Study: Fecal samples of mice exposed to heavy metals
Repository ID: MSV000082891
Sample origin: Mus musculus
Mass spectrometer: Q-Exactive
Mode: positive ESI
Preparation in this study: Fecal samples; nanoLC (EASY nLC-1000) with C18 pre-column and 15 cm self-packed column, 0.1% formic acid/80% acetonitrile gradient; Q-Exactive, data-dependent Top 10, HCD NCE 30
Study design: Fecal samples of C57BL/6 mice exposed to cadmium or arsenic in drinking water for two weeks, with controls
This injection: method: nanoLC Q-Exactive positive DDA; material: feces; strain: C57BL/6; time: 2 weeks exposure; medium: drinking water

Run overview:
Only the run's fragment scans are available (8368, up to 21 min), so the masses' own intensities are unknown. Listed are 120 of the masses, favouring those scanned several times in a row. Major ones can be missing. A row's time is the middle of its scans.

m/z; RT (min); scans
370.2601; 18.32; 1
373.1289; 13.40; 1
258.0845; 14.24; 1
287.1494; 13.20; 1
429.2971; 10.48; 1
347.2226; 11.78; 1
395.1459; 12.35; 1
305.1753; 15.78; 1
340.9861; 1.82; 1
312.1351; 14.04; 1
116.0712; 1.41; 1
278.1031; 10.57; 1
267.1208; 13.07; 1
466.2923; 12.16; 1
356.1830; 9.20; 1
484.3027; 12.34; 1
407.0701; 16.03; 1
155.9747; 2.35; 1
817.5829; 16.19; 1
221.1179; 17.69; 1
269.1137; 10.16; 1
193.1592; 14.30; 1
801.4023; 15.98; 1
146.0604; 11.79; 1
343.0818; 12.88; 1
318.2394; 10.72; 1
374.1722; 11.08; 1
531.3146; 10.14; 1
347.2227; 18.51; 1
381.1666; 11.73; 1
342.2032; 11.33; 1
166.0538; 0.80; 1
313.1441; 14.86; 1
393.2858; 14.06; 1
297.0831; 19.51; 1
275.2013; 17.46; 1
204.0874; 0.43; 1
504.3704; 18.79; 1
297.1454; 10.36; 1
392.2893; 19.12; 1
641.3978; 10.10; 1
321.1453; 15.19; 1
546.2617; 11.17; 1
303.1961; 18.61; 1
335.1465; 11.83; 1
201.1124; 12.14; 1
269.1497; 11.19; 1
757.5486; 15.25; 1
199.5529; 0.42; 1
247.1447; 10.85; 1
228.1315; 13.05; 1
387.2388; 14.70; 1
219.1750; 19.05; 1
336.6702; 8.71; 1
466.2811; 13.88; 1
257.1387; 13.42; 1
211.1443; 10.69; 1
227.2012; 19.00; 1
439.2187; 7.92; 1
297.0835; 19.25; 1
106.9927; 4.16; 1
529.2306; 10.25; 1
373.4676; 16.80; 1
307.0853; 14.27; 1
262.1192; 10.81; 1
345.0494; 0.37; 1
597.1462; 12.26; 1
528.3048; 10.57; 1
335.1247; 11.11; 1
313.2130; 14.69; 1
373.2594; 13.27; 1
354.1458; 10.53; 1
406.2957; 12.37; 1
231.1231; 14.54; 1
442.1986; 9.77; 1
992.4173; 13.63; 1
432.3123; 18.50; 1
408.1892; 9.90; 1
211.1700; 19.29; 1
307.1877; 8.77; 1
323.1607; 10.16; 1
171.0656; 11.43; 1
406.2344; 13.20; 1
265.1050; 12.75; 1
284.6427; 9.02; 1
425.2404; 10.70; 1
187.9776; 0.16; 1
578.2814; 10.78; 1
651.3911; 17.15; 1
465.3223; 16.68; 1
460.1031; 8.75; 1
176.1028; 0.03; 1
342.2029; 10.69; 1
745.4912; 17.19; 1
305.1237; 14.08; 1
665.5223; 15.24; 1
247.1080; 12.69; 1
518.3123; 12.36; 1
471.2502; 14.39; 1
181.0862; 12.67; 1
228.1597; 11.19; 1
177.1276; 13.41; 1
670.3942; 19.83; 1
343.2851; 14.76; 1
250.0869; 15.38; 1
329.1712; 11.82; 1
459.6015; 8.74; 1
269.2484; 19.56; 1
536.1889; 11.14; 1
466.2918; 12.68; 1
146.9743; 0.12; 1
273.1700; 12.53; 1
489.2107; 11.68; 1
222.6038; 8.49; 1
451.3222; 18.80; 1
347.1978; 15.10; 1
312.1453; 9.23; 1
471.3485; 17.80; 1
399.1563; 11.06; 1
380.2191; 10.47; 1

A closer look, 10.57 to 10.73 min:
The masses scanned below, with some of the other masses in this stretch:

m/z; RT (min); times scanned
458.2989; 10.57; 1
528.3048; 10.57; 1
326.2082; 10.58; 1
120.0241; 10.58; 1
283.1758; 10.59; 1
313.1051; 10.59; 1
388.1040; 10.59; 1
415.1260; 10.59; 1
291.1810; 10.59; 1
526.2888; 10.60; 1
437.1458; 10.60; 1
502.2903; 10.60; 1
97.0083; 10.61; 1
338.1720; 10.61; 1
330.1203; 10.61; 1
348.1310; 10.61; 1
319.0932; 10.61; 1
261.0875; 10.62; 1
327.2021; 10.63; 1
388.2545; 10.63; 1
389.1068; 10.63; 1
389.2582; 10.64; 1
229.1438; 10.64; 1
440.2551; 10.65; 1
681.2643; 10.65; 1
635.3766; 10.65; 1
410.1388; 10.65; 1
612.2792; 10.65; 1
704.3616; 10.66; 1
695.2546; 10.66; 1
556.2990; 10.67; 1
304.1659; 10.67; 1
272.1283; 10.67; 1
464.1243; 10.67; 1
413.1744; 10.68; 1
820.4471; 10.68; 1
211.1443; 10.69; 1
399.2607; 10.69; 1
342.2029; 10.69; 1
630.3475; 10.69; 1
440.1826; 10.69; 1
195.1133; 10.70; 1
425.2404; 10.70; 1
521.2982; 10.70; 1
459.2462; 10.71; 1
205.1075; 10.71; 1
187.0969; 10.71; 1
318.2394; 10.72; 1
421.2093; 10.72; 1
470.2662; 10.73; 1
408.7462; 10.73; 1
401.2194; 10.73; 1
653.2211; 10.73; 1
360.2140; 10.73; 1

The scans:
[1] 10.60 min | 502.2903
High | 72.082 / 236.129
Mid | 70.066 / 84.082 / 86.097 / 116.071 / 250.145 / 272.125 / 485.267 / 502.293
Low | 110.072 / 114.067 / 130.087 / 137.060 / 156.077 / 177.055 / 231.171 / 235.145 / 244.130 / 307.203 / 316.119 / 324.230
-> Peaks explained: 485.267 C27H37N2O6+, 236.129 C13H18NO3+, 86.097 C5H12N+, 84.082 C5H10N+, 72.082 C4H10N+, 70.066 C4H8N+. Ion C27H40N3O6+, likely [M+H]+ of C27H39N3O6; structure open. Estimated probability 0.93.
Ranked candidates for C27H39N3O6 [M+H]+: COc1cc(CCC(=O)NCCCCNCCCNC(=O)CCc2ccc(O)c(OC)c2)ccc1O (in silico) (7%); COc1cc(CCC(=O)NCCCN(CCCCN)C(=O)CCc2ccc(O)c(OC)c2)ccc1O (in silico) (3%); other (90%)

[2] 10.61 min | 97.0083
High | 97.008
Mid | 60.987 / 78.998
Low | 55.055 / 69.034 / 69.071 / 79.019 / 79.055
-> Mass differences fit H2O to 78.998, 2 H2O to 60.987. Formula: undetermined. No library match.

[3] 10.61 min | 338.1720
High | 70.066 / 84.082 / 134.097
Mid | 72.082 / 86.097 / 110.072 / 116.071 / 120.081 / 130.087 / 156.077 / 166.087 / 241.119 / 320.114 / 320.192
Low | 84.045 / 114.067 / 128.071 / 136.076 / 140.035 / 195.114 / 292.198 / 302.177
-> Peaks explained: 134.097 C9H12N+, 116.071 C5H10NO2+, 84.082 C5H10N+, 70.066 C4H8N+. Ion C16H24N3O5+, likely [M+H]+ of C16H23N3O5; structure open. Estimated probability 0.83.

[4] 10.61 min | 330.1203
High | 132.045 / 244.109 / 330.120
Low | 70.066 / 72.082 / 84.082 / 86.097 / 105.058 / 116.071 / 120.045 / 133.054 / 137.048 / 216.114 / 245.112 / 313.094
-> Small ions: 70.066 C4H8N+. Formula: undetermined. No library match.

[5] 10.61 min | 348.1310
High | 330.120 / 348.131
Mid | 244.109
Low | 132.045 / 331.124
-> Mass differences fit H2O to 330.120. Formula: undetermined. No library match.

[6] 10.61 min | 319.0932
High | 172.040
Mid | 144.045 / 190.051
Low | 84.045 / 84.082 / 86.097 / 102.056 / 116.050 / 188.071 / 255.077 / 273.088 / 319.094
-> Ion C15H15N2O6+, likely [M+H]+ of C15H14N2O6; structure open. Estimated probability 1.00. Likely class: Carboxylic acids and derivatives.
Ranked candidates for C15H14N2O6 [M+H]+: N#CC(=Cc1ccc(O)cc1)C(=O)NC(CCC(=O)O)C(=O)O (in silico) (12%); O=C(O)CCC(NC(=O)c1cc(=O)[nH]c2ccccc12)C(=O)O (in silico) (7%); other (81%)

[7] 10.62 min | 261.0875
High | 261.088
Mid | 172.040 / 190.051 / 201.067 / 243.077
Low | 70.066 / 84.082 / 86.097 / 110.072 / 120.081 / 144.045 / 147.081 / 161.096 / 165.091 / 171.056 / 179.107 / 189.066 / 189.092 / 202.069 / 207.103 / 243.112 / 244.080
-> Mass differences fit H2O to 243.077, C2H4O2 to 201.067. [M+H]+ of C13H12N2O4; a weak lead is 3-[(2-oxo-1H-quinoline-4-carbonyl)amino]propanoic acid, O=C(O)CCNC(=O)c1cc(=O)[nH]c2ccccc12 or something close to it. Estimated probability 0.51. Likely class: Quinolines and derivatives.
Ranked candidates for C13H12N2O4 [M+H]+: 3-[(2-oxo-1H-quinoline-4-carbonyl)amino]propanoic acid, O=C(O)CCNC(=O)c1cc(=O)[nH]c2ccccc12 (42%); other (58%)

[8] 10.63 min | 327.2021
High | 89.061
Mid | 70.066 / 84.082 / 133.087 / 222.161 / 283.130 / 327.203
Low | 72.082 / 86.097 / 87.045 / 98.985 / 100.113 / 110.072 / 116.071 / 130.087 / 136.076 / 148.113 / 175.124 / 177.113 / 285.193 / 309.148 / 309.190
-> Small ions: 133.087 C6H13O3+, 116.071 C5H10NO2+, 89.061 C4H9O2+, 84.082 C5H10N+, 70.066 C4H8N+. Possible markers: 133.087 (polyethylene glycol unit), 89.061 (polyethylene glycol unit). Formula: undetermined. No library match.

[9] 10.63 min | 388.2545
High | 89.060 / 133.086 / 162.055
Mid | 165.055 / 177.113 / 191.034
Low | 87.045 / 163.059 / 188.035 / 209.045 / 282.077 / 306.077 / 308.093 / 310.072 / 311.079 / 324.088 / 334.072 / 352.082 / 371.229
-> The ion is C16H38NO9+. Estimated probability 0.99. Likely class: Organooxygen compounds.

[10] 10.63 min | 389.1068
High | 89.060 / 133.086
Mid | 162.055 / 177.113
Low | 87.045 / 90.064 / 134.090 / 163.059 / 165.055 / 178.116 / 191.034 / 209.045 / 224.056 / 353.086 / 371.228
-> Ion C19H18NO8+, likely [M+H]+ of C19H17NO8; structure open. The selected precursor is its M+1 isotope peak. Estimated probability 0.82.

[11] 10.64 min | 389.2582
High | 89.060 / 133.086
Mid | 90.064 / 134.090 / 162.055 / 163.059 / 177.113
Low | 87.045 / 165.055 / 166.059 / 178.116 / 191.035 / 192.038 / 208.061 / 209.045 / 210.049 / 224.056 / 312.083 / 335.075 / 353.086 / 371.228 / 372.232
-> Tentatively Octaethylene glycol, OCCOCCOCCOCCOCCOCCOCCOCCO (C16H34O9, [M+NH4]+). The selected precursor is its M+1 isotope peak. Estimated probability 0.66.

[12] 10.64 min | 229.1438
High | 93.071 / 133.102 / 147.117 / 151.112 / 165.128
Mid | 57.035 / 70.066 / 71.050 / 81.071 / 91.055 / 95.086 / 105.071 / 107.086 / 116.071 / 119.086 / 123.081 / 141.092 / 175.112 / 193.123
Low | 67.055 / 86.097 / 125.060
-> Mass differences fit 2 H2O to 193.123, 3 H2O to 175.112, CH2O2 + H2O to 165.128. Small ions: 123.081 C8H11O+, 95.086 C7H11+, 93.071 C7H9+, 81.071 C6H9+, 71.050 C4H7O+. Formula: undetermined. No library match.

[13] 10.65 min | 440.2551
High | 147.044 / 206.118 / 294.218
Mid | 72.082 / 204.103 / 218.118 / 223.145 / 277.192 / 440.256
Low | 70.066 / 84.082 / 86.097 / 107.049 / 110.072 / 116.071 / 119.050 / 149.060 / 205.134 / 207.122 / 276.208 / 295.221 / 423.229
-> Assigned ions: 294.218 C16H28N3O2+, 277.192 C16H25N2O2+, 223.145 C12H19N2O2+, 206.118 C12H16NO2+, 147.044 C9H7O2+, 72.082 C4H10N+. The ion is C25H34N3O4+. Estimated probability 1.00. Likely class: Cinnamic acids and derivatives.

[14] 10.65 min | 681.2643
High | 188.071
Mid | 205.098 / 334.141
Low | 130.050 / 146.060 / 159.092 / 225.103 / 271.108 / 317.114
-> Small ions: 159.092 C10H11N2+. Formula candidates: C39H41N2O7S+ 0.16. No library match.

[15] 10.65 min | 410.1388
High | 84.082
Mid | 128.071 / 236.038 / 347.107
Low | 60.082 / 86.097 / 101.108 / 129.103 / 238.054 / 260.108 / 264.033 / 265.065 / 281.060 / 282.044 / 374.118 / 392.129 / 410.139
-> Ion C18H24N3O6S+, likely [M+H]+ of C18H23N3O6S; structure open. Estimated probability 0.86. Likely class: Carboxylic acids and derivatives.

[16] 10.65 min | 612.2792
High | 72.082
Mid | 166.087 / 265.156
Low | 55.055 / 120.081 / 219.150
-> Small ions: 120.081 C8H10N+, 72.082 C4H10N+. Formula: undetermined. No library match.

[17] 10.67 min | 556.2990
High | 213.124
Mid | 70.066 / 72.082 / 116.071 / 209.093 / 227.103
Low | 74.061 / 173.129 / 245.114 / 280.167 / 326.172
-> Fragments: 213.124 C10H17N2O3+, 72.082 C4H10N+. The ion is C25H42N5O9+. Estimated probability 0.99. Likely class: Polypeptides.

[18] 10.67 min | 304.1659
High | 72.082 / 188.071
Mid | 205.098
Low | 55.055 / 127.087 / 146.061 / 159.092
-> Marker ions: 72.082 valine immonium. Level 2: Val-trp | C16H21N3O3 | [M+H]+ | CC(C)C(N)C(=O)NC(Cc1c[nH]c2ccccc12)C(=O)O. Class: Organic acids and derivatives > Carboxylic acids and derivatives.

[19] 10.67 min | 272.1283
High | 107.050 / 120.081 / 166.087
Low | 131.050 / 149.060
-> C16H17NO3, [M+H]+, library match (level 2). SMILES O=C(O)C(Cc1ccccc1)NCc1ccccc1O

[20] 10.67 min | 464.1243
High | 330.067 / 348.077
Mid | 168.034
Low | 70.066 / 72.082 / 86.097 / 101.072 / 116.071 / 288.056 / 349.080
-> Formula: undetermined. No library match.

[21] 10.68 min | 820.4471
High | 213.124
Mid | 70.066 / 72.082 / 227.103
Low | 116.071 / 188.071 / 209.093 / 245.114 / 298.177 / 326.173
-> Small ions: 116.071 C5H10NO2+, 72.082 C4H10N+, 70.066 C4H8N+. Formula: undetermined. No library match.

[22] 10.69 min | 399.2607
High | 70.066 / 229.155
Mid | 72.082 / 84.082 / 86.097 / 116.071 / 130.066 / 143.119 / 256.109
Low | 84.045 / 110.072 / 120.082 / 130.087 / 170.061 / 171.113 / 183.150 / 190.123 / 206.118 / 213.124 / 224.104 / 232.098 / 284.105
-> Ion C19H35N4O5+, likely [M+H]+ of C19H34N4O5; structure open. Estimated probability 0.94. Likely class: Polypeptides.
Ranked candidates for C19H34N4O5 [M+H]+: CCC(C)C(NC(=O)CN)C(=O)NC(C(=O)N1CCCC1C(=O)O)C(C)CC (in silico) (7%); CCC(C)C(NC(=O)CN)C(=O)NC(CC(C)C)C(=O)N1CCCC1C(=O)O (in silico) (6%); other (87%)

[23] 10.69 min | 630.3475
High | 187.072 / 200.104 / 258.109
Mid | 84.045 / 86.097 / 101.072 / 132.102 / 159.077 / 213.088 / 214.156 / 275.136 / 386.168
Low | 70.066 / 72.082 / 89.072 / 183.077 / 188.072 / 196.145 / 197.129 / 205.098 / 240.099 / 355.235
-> Ion C27H48N7O10+, likely [M+H]+ of C27H47N7O10; structure open. Estimated probability 0.97. Likely class: Carboxylic acids and derivatives.

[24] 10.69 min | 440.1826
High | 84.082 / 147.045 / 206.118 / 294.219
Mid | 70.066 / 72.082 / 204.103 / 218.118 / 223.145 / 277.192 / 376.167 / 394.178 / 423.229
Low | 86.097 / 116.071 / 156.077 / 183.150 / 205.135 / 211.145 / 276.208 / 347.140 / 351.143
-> Mass differences fit CH2O2 to 394.178, CH2O2 + H2O to 376.167. Small ions: 116.071 C5H10NO2+, 86.097 C5H12N+, 84.082 C5H10N+, 72.082 C4H10N+, 70.066 C4H8N+. Possible markers: 84.082 (lysine or pipecolate immonium). Formula: undetermined. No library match.

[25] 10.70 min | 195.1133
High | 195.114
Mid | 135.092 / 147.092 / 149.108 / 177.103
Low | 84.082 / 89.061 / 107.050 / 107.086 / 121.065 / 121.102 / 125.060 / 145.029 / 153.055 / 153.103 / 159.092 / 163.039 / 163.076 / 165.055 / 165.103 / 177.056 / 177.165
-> Fragment formulas: 177.103 C10H13N2O+, 147.092 C9H11N2+. The ion is C10H15N2O2+. Estimated probability 0.99.

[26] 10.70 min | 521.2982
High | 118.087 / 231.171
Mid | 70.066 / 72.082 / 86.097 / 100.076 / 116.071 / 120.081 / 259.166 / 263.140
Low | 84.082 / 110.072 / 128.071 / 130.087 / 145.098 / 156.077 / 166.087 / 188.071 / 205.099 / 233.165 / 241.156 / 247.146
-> The ion is C26H41N4O7+. Estimated probability 0.99. Likely class: Carboxylic acids and derivatives.

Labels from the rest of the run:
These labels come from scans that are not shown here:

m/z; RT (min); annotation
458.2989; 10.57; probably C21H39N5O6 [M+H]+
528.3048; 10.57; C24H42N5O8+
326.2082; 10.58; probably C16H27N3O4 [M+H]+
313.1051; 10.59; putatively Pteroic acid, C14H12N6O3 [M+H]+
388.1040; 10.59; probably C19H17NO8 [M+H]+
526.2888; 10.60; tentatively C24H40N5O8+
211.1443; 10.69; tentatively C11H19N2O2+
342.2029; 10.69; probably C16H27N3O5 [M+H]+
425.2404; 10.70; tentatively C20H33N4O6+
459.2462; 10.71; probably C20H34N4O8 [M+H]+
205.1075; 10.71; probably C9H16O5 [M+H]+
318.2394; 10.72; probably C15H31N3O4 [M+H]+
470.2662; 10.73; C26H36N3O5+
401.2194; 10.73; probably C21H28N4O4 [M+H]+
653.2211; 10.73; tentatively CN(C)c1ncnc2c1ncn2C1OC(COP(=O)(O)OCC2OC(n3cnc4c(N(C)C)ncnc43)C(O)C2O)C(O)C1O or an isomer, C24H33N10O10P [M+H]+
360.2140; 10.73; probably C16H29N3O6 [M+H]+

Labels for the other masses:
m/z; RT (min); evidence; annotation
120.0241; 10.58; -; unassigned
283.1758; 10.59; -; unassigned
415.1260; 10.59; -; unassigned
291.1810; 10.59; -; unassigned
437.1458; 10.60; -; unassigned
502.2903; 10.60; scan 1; probably C27H39N3O6 [M+H]+
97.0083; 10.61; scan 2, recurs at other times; unassigned (perhaps background, or a peak's tail)
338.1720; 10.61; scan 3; probably C16H23N3O5 [M+H]+
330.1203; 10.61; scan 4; unassigned
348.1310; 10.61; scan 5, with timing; probably [M+2Na-H]+ of the molecule that gives 304.1659 (putatively Val-trp)
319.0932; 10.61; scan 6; probably C15H14N2O6 [M+H]+
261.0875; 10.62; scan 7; tentatively 3-[(2-oxo-1H-quinoline-4-carbonyl)amino]propanoic acid or an isomer, C13H12N2O4 [M+H]+
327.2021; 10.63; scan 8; unassigned
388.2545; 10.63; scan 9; C16H38NO9+
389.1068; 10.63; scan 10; perhaps an isotope peak of C19H18NO8+
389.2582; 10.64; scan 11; perhaps an isotope peak of C16H38NO9+
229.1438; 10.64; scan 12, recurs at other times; unassigned (perhaps background, or a peak's tail)
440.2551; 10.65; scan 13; C25H34N3O4+
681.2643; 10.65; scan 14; unassigned
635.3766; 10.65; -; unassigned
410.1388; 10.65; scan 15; probably C18H23N3O6S [M+H]+
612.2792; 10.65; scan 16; unassigned
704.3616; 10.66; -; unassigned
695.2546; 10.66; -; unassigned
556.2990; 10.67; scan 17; C25H42N5O9+
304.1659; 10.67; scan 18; putatively Val-trp, C16H21N3O3 [M+H]+
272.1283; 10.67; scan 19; putatively O=C(O)C(Cc1ccccc1)NCc1ccccc1O, C16H17NO3 [M+H]+
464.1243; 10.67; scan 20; unassigned
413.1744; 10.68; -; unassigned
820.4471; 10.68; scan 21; unassigned
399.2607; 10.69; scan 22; probably C19H34N4O5 [M+H]+
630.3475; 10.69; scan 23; probably C27H47N7O10 [M+H]+
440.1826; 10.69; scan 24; unassigned
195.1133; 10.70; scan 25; C10H15N2O2+
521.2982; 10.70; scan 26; C26H41N4O7+
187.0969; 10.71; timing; probably [M+H-H2O]+ of the molecule that gives 205.1075 (C9H16O5)
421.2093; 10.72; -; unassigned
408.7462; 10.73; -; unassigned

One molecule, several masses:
- At 10.67 min, 2 masses probably come from one molecule, putatively Val-trp (C16H21N3O3): 304.1659 [M+H]+ and 348.1310 [M+2Na-H]+.
- At 10.71 min, 2 masses probably come from one molecule, C9H16O5: 205.1075 [M+H]+ and 187.0969 [M+H-H2O]+.